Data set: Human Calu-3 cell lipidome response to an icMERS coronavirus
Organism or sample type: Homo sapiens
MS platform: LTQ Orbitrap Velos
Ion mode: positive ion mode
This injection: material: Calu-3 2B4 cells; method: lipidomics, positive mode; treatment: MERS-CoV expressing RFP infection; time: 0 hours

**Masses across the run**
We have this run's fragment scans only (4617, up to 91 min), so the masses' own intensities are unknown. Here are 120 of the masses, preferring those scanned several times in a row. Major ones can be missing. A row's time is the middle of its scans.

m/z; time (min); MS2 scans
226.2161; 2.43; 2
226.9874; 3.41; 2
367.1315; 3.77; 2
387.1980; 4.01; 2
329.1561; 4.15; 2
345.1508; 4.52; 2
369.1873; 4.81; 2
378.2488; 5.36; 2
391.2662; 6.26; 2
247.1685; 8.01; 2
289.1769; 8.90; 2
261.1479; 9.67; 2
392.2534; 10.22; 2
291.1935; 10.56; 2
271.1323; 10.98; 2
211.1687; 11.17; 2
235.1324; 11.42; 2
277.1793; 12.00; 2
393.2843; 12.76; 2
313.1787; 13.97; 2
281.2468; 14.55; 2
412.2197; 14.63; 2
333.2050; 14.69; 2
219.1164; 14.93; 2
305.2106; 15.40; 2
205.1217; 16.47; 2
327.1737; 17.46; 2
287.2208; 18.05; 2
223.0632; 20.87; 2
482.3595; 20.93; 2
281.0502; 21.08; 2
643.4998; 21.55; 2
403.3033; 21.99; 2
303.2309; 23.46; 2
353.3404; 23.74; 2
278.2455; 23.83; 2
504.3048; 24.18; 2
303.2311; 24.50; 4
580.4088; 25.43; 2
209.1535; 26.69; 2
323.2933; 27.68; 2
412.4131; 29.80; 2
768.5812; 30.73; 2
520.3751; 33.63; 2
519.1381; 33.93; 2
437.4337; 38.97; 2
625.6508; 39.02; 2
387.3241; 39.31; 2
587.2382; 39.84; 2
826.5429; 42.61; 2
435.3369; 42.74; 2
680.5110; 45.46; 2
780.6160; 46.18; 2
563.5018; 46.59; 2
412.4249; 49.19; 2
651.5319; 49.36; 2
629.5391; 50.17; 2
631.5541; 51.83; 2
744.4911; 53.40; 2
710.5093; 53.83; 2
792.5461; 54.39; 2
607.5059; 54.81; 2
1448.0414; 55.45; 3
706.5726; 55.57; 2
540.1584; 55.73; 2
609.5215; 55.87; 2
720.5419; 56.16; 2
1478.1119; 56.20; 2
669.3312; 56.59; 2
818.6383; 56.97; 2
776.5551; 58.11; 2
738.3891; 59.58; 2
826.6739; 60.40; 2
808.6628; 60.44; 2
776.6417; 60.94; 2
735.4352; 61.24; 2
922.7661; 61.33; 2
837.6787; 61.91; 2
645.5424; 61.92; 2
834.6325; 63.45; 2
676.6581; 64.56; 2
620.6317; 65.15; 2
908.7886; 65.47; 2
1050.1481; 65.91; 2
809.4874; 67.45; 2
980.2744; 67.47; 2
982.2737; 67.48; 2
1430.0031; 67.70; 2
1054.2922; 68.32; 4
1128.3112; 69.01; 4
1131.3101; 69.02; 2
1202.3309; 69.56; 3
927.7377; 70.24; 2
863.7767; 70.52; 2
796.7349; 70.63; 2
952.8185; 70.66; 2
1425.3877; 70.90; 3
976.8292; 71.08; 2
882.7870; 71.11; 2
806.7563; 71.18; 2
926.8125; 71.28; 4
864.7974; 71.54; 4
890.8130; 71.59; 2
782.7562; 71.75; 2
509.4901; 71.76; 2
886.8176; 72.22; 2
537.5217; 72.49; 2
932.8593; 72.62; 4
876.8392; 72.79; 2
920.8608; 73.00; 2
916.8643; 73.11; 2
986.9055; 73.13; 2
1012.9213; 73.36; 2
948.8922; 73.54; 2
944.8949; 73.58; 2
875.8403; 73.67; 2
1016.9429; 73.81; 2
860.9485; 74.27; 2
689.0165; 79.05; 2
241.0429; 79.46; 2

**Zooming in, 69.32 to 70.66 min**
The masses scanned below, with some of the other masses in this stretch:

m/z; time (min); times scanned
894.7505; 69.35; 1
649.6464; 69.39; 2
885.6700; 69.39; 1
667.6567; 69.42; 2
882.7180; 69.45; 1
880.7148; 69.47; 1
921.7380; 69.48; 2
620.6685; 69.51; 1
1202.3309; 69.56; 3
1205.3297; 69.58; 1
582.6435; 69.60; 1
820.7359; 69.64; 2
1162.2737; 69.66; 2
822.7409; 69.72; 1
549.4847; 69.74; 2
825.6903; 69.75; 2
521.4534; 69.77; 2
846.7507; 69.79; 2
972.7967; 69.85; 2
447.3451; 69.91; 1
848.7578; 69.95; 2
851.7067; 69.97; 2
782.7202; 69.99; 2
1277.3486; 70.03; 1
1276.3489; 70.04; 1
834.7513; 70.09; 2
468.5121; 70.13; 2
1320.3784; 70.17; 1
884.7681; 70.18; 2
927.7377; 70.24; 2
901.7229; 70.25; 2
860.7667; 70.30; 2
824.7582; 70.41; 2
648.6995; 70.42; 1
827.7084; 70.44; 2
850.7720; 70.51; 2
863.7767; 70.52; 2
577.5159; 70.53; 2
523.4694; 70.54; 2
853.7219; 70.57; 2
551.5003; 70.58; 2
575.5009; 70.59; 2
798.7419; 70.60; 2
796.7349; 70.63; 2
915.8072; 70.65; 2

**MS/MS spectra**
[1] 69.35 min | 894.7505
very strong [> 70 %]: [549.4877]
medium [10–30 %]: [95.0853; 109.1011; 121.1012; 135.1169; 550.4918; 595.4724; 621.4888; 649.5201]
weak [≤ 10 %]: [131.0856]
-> Level 3: TG 54:7 | C57H96O6 | [M+NH4]+.
Peaks:
- 95.0853 C7H11+
- 109.1011 C8H13+
- 121.1012 C9H13+
- 131.0856 C10H11+
- 135.1169 C10H15+
- 549.4877 C35H65O4+
- 595.4724 C39H63O4+
- 621.4888 C41H65O4+
- 649.5201 C43H69O4+

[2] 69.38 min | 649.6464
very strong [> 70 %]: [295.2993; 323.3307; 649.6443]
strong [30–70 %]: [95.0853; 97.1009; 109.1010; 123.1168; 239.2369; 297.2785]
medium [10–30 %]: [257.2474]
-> Ranked ion formulas (unconfirmed): C43H85O3+ 0.88. Top candidate: [M+H]+ of C43H84O3. Assuming C43H85O3+: assigned ions: 323.3307 C22H43O+, 297.2785 C19H37O2+, 295.2993 C20H39O+, 257.2474 C16H33O2+, 239.2369 C16H31O+, 123.1168 C9H15+, 109.1010 C8H13+, 97.1009 C7H13+, 95.0853 C7H11+. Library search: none.

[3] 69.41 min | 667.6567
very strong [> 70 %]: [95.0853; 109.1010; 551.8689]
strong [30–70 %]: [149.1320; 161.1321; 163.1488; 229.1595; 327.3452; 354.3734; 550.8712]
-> Tentative composition C43H87O4+. This scan alone may not settle the call.

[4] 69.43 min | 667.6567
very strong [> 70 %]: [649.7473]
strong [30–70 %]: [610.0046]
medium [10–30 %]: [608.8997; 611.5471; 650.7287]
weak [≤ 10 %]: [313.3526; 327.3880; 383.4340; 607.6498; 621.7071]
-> Reads as inorganic or metal-containing ion.

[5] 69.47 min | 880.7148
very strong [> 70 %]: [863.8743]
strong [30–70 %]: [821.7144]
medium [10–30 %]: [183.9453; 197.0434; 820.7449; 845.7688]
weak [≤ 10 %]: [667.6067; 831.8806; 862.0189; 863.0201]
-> Tentative composition C52H99NO7P+. This scan alone may not settle the call. Much of the strong signal is not assigned to this ion.

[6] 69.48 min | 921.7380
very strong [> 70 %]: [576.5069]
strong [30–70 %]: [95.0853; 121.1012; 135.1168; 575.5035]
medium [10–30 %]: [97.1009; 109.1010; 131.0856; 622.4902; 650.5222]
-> By mass alone: 135.1168 C10H15+, 131.0856 C10H11+, 121.1012 C9H13+, 109.1010 C8H13+, 97.1009 C7H13+, 95.0853 C7H11+. No confident formula. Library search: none.

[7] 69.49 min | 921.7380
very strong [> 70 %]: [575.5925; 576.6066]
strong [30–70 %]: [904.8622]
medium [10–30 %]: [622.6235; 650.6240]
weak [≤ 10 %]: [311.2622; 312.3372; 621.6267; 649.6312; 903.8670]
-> Tentative composition C54H102N2O7P+. This ion alone may not settle the call.

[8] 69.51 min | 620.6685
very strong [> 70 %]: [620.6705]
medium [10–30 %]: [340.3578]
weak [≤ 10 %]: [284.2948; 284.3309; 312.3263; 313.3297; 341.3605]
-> Tentative composition C42H86NO+.
Peaks:
- 284.2948 C18H38NO+
- 284.3309 C19H42N+
- 312.3263 C20H42NO+
- 340.3578 C22H46NO+
- 620.6705 C42H86NO+ precursor

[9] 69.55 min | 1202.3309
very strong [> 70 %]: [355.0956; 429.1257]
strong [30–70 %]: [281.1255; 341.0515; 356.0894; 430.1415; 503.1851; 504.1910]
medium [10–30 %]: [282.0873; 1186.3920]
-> Reads as siloxane background ion. This scan alone may not settle the call.

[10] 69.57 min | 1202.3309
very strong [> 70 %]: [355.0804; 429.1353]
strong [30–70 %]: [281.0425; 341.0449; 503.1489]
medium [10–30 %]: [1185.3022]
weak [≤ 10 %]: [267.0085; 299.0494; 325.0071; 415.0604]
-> Reads as siloxane background ion. This scan alone may not settle the call.

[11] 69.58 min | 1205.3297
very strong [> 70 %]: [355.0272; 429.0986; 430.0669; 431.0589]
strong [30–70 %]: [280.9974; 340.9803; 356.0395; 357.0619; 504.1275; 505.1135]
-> Reads as siloxane background ion. This scan alone may not settle the call.

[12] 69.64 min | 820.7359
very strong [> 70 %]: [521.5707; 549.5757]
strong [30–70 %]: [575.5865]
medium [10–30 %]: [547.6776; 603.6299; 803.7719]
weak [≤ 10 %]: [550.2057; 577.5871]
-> Tentative composition C51H98NO6+. This scan alone may not settle the call.

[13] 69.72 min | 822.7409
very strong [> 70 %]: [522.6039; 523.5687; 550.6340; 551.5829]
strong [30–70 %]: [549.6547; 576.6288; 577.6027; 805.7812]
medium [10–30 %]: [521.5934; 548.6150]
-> Tentative composition C51H98NO6+. The selected precursor is its M+2 isotope peak.

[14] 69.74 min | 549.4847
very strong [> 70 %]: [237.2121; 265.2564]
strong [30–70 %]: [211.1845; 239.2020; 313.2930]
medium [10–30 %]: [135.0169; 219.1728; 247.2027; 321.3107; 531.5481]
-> Composition C35H65O4+; not identified further. This scan alone may not settle the call.

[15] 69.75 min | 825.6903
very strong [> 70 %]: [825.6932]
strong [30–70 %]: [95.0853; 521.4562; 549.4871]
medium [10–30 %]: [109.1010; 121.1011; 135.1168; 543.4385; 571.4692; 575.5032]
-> Ion C51H94NaO6+, likely [M+Na]+ of C51H94O6; structure open. Likely class: Glycerolipids.
Peaks:
- 95.0853 C7H11+
- 109.1010 C8H13+
- 121.1011 C9H13+
- 135.1168 C10H15+
- 825.6932 C51H94NaO6+ precursor

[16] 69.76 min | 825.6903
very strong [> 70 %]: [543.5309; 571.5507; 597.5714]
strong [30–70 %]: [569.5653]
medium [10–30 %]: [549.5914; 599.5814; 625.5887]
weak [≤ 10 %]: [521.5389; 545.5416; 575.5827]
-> Tentative composition C51H94NaO6+. This scan alone may not settle the call.

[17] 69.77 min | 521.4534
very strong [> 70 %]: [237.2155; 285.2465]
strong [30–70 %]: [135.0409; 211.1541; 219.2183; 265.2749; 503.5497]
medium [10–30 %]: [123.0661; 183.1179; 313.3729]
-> Composition C33H61O4+; not identified further. This scan alone may not settle the call.

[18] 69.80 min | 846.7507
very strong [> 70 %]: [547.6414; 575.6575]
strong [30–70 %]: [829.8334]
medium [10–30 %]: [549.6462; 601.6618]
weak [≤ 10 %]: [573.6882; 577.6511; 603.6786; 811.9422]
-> Tentative composition C53H100NO6+.

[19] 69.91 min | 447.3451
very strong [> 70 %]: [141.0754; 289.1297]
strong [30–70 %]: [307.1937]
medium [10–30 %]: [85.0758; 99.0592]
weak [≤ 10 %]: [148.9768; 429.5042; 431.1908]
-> Tentative composition C28H47O4+. Much of the strong signal is not assigned to this ion.

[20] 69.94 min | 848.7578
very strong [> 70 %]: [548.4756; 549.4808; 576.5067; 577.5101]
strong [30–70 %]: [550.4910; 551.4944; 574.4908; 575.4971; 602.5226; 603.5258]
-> Composition C53H100NO6+; not identified further. The selected precursor is its M+2 isotope peak.

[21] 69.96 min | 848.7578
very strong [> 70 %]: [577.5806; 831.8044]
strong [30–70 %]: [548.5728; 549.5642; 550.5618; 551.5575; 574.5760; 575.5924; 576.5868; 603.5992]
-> Tentative composition C53H100NO6+. The selected precursor is its M+2 isotope peak.

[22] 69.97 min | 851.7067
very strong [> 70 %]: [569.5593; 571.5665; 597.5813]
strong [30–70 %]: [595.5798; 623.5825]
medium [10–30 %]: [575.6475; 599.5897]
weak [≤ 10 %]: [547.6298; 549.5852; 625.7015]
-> Ion C53H96NaO6+, likely [M+Na]+ of C53H96O6; structure open. Likely class: Glycerolipids. This scan alone may not settle the call.
Peaks:
- 571.5665 C36H75O4+
- 575.6475 C41H83+
- 597.5813 C38H77O4+

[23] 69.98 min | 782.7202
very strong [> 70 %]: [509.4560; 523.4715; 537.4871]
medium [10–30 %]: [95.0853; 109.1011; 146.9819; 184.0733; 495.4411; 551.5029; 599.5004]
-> [M+NH4]+ of TG 45:0, C48H92O6 (rule-based lipid annotation).
Peaks:
- 95.0853 C7H11+
- 109.1011 C8H13+
- 495.4411 C31H59O4+
- 509.4560 C32H61O4+
- 523.4715 C33H63O4+
- 537.4871 C34H65O4+
- 551.5029 C35H67O4+

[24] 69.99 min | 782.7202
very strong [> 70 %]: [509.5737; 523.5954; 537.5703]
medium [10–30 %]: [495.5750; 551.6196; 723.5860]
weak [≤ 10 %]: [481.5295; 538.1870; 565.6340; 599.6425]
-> Composition C48H96NO6+; not identified further. This scan alone may not settle the call.

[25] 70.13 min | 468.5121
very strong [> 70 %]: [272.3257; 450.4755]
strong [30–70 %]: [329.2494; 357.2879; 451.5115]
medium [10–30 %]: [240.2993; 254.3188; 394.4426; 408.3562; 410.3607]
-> Tentative composition C31H66NO+. Much of the strong signal is not assigned to this ion.

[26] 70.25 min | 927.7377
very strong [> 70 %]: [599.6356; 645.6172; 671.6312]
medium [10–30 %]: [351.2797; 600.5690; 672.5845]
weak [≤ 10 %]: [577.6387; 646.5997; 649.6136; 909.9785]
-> Composition C59H100NaO6+; not identified further. This scan alone may not settle the call.

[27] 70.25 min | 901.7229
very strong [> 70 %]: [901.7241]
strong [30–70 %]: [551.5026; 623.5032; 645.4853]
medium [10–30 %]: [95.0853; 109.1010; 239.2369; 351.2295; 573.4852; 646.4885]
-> Tentative composition C57H98NaO6+.
Peaks:
- 95.0853 C7H11+
- 109.1010 C8H13+
- 239.2369 C16H31O+
- 351.2295 C22H32NaO2+
- 645.4853 C41H66NaO4+
- 901.7241 C57H98NaO6+ precursor

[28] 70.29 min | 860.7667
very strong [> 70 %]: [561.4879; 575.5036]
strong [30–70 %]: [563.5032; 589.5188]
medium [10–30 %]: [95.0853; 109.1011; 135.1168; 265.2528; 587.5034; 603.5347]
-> Lipid: TG 51:3 (C54H98O6, [M+NH4]+).
Peaks:
- 95.0853 C7H11+
- 109.1011 C8H13+
- 135.1168 C10H15+
- 265.2528 C18H33O+
- 561.4879 C36H65O4+
- 563.5032 C36H67O4+
- 575.5036 C37H67O4+
- 587.5034 C38H67O4+
- 589.5188 C38H69O4+
- 603.5347 C39H71O4+

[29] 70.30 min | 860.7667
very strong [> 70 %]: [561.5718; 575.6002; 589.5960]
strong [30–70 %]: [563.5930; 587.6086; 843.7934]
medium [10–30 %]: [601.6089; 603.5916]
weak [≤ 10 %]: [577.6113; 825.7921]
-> Tentative composition C54H102NO6+. This scan alone may not settle the call.

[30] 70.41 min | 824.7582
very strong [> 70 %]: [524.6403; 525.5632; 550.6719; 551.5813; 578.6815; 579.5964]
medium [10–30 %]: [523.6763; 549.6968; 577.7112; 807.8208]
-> Tentative composition C51H100NO6+. The selected precursor is its M+2 isotope peak.

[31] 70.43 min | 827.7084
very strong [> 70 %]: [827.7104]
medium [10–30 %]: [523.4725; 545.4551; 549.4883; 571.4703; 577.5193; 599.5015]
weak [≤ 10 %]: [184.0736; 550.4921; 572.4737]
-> No confident formula. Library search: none.

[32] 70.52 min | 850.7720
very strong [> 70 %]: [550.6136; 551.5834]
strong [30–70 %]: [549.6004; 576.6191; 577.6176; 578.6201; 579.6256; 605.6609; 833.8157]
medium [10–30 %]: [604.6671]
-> Tentative composition C53H102NO6+. The selected precursor is its M+2 isotope peak.

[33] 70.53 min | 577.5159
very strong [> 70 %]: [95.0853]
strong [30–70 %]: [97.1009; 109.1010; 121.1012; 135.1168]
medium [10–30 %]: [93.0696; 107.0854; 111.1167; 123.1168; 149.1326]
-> Composition C37H69O4+; not identified further. Likely class: Glycerolipids.
Peaks:
- 93.0696 C7H9+
- 95.0853 C7H11+
- 97.1009 C7H13+
- 107.0854 C8H11+
- 109.1010 C8H13+
- 111.1167 C8H15+
- 121.1012 C9H13+
- 123.1168 C9H15+
- 135.1168 C10H15+
- 149.1326 C11H17+

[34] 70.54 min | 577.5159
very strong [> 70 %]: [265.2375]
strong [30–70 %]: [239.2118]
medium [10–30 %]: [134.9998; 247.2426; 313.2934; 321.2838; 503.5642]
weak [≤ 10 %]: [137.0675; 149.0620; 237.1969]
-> Composition C37H69O4+; not identified further. This scan alone may not settle the call.

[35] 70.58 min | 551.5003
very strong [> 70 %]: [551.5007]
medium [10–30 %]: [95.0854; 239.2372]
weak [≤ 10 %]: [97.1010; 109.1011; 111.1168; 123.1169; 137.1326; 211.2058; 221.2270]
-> Ranked ion formulas (unconfirmed): C35H67O4+ 0.79. Assuming C35H67O4+: assigned product ions: 239.2372 C16H31O+, 221.2270 C16H29+, 211.2058 C14H27O+, 137.1326 C10H17+, 123.1169 C9H15+, 111.1168 C8H15+, 109.1011 C8H13+, 97.1010 C7H13+, 95.0854 C7H11+. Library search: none. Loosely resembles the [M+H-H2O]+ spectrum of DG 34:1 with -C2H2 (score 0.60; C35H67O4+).

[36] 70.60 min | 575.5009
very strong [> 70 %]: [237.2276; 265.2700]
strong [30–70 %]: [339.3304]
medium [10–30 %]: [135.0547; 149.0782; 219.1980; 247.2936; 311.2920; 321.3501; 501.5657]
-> Tentative composition C37H67O4+. This scan alone may not settle the call. Much of the strong signal is not assigned to this ion.

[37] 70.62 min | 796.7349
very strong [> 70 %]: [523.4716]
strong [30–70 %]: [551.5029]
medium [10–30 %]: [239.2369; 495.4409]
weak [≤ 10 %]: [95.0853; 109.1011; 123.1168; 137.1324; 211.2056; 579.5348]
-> [M+NH4]+ of TG 46:0, C49H94O6 (rule-based lipid annotation).
Peaks:
- 95.0853 C7H11+
- 109.1011 C8H13+
- 123.1168 C9H15+
- 211.2056 C14H27O+
- 239.2369 C16H31O+
- 495.4409 C31H59O4+
- 523.4716 C33H63O4+
- 551.5029 C35H67O4+
- 579.5348 C37H71O4+

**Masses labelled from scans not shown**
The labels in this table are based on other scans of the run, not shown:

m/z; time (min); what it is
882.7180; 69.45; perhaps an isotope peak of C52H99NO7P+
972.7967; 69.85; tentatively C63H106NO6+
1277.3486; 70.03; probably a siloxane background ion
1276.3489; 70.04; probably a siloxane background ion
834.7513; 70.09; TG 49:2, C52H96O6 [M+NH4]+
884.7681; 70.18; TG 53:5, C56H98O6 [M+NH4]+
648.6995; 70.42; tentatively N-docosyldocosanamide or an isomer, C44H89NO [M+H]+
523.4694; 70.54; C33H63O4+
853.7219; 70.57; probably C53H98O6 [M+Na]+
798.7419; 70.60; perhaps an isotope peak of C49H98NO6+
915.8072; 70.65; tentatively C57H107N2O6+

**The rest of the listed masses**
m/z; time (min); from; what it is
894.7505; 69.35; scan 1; TG 54:7, C57H96O6 [M+NH4]+
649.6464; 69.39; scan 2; not assigned
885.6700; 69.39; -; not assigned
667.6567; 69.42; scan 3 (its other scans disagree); tentatively C43H87O4+
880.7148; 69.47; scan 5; tentatively C52H99NO7P+ (the spectrum may be mixed)
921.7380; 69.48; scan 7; tentatively C54H102N2O7P+
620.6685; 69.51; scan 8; tentatively C42H86NO+
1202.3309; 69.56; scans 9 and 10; probably a siloxane background ion
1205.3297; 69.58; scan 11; probably a siloxane background ion
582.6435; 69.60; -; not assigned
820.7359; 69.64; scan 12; tentatively C51H98NO6+
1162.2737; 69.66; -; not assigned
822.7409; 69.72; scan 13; perhaps an isotope peak of C51H98NO6+
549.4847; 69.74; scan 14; probably C35H65O4+
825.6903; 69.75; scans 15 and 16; probably C51H94O6 [M+Na]+
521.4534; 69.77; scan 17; probably C33H61O4+
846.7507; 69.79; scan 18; tentatively C53H100NO6+
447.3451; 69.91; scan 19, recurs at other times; tentatively C28H47O4+ (the spectrum may be mixed) (perhaps background, or a peak's tail)
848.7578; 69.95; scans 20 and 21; perhaps an isotope peak of C53H100NO6+
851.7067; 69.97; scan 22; probably C53H96O6 [M+Na]+
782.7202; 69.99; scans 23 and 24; TG 45:0, C48H92O6 [M+NH4]+
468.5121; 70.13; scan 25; tentatively C31H66NO+ (the spectrum may be mixed)
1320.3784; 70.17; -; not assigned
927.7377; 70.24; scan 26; probably C59H100NaO6+
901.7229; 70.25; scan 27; tentatively C57H98NaO6+
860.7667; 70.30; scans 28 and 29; TG 51:3, C54H98O6 [M+NH4]+
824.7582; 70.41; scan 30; perhaps an isotope peak of C51H100NO6+
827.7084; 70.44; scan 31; not assigned
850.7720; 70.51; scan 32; perhaps an isotope peak of C53H102NO6+
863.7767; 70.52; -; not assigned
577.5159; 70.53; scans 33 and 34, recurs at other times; C37H69O4+ (perhaps background, or a peak's tail)
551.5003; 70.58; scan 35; not assigned
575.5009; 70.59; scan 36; tentatively C37H67O4+ (the spectrum may be mixed)
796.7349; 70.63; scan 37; TG 46:0, C49H94O6 [M+NH4]+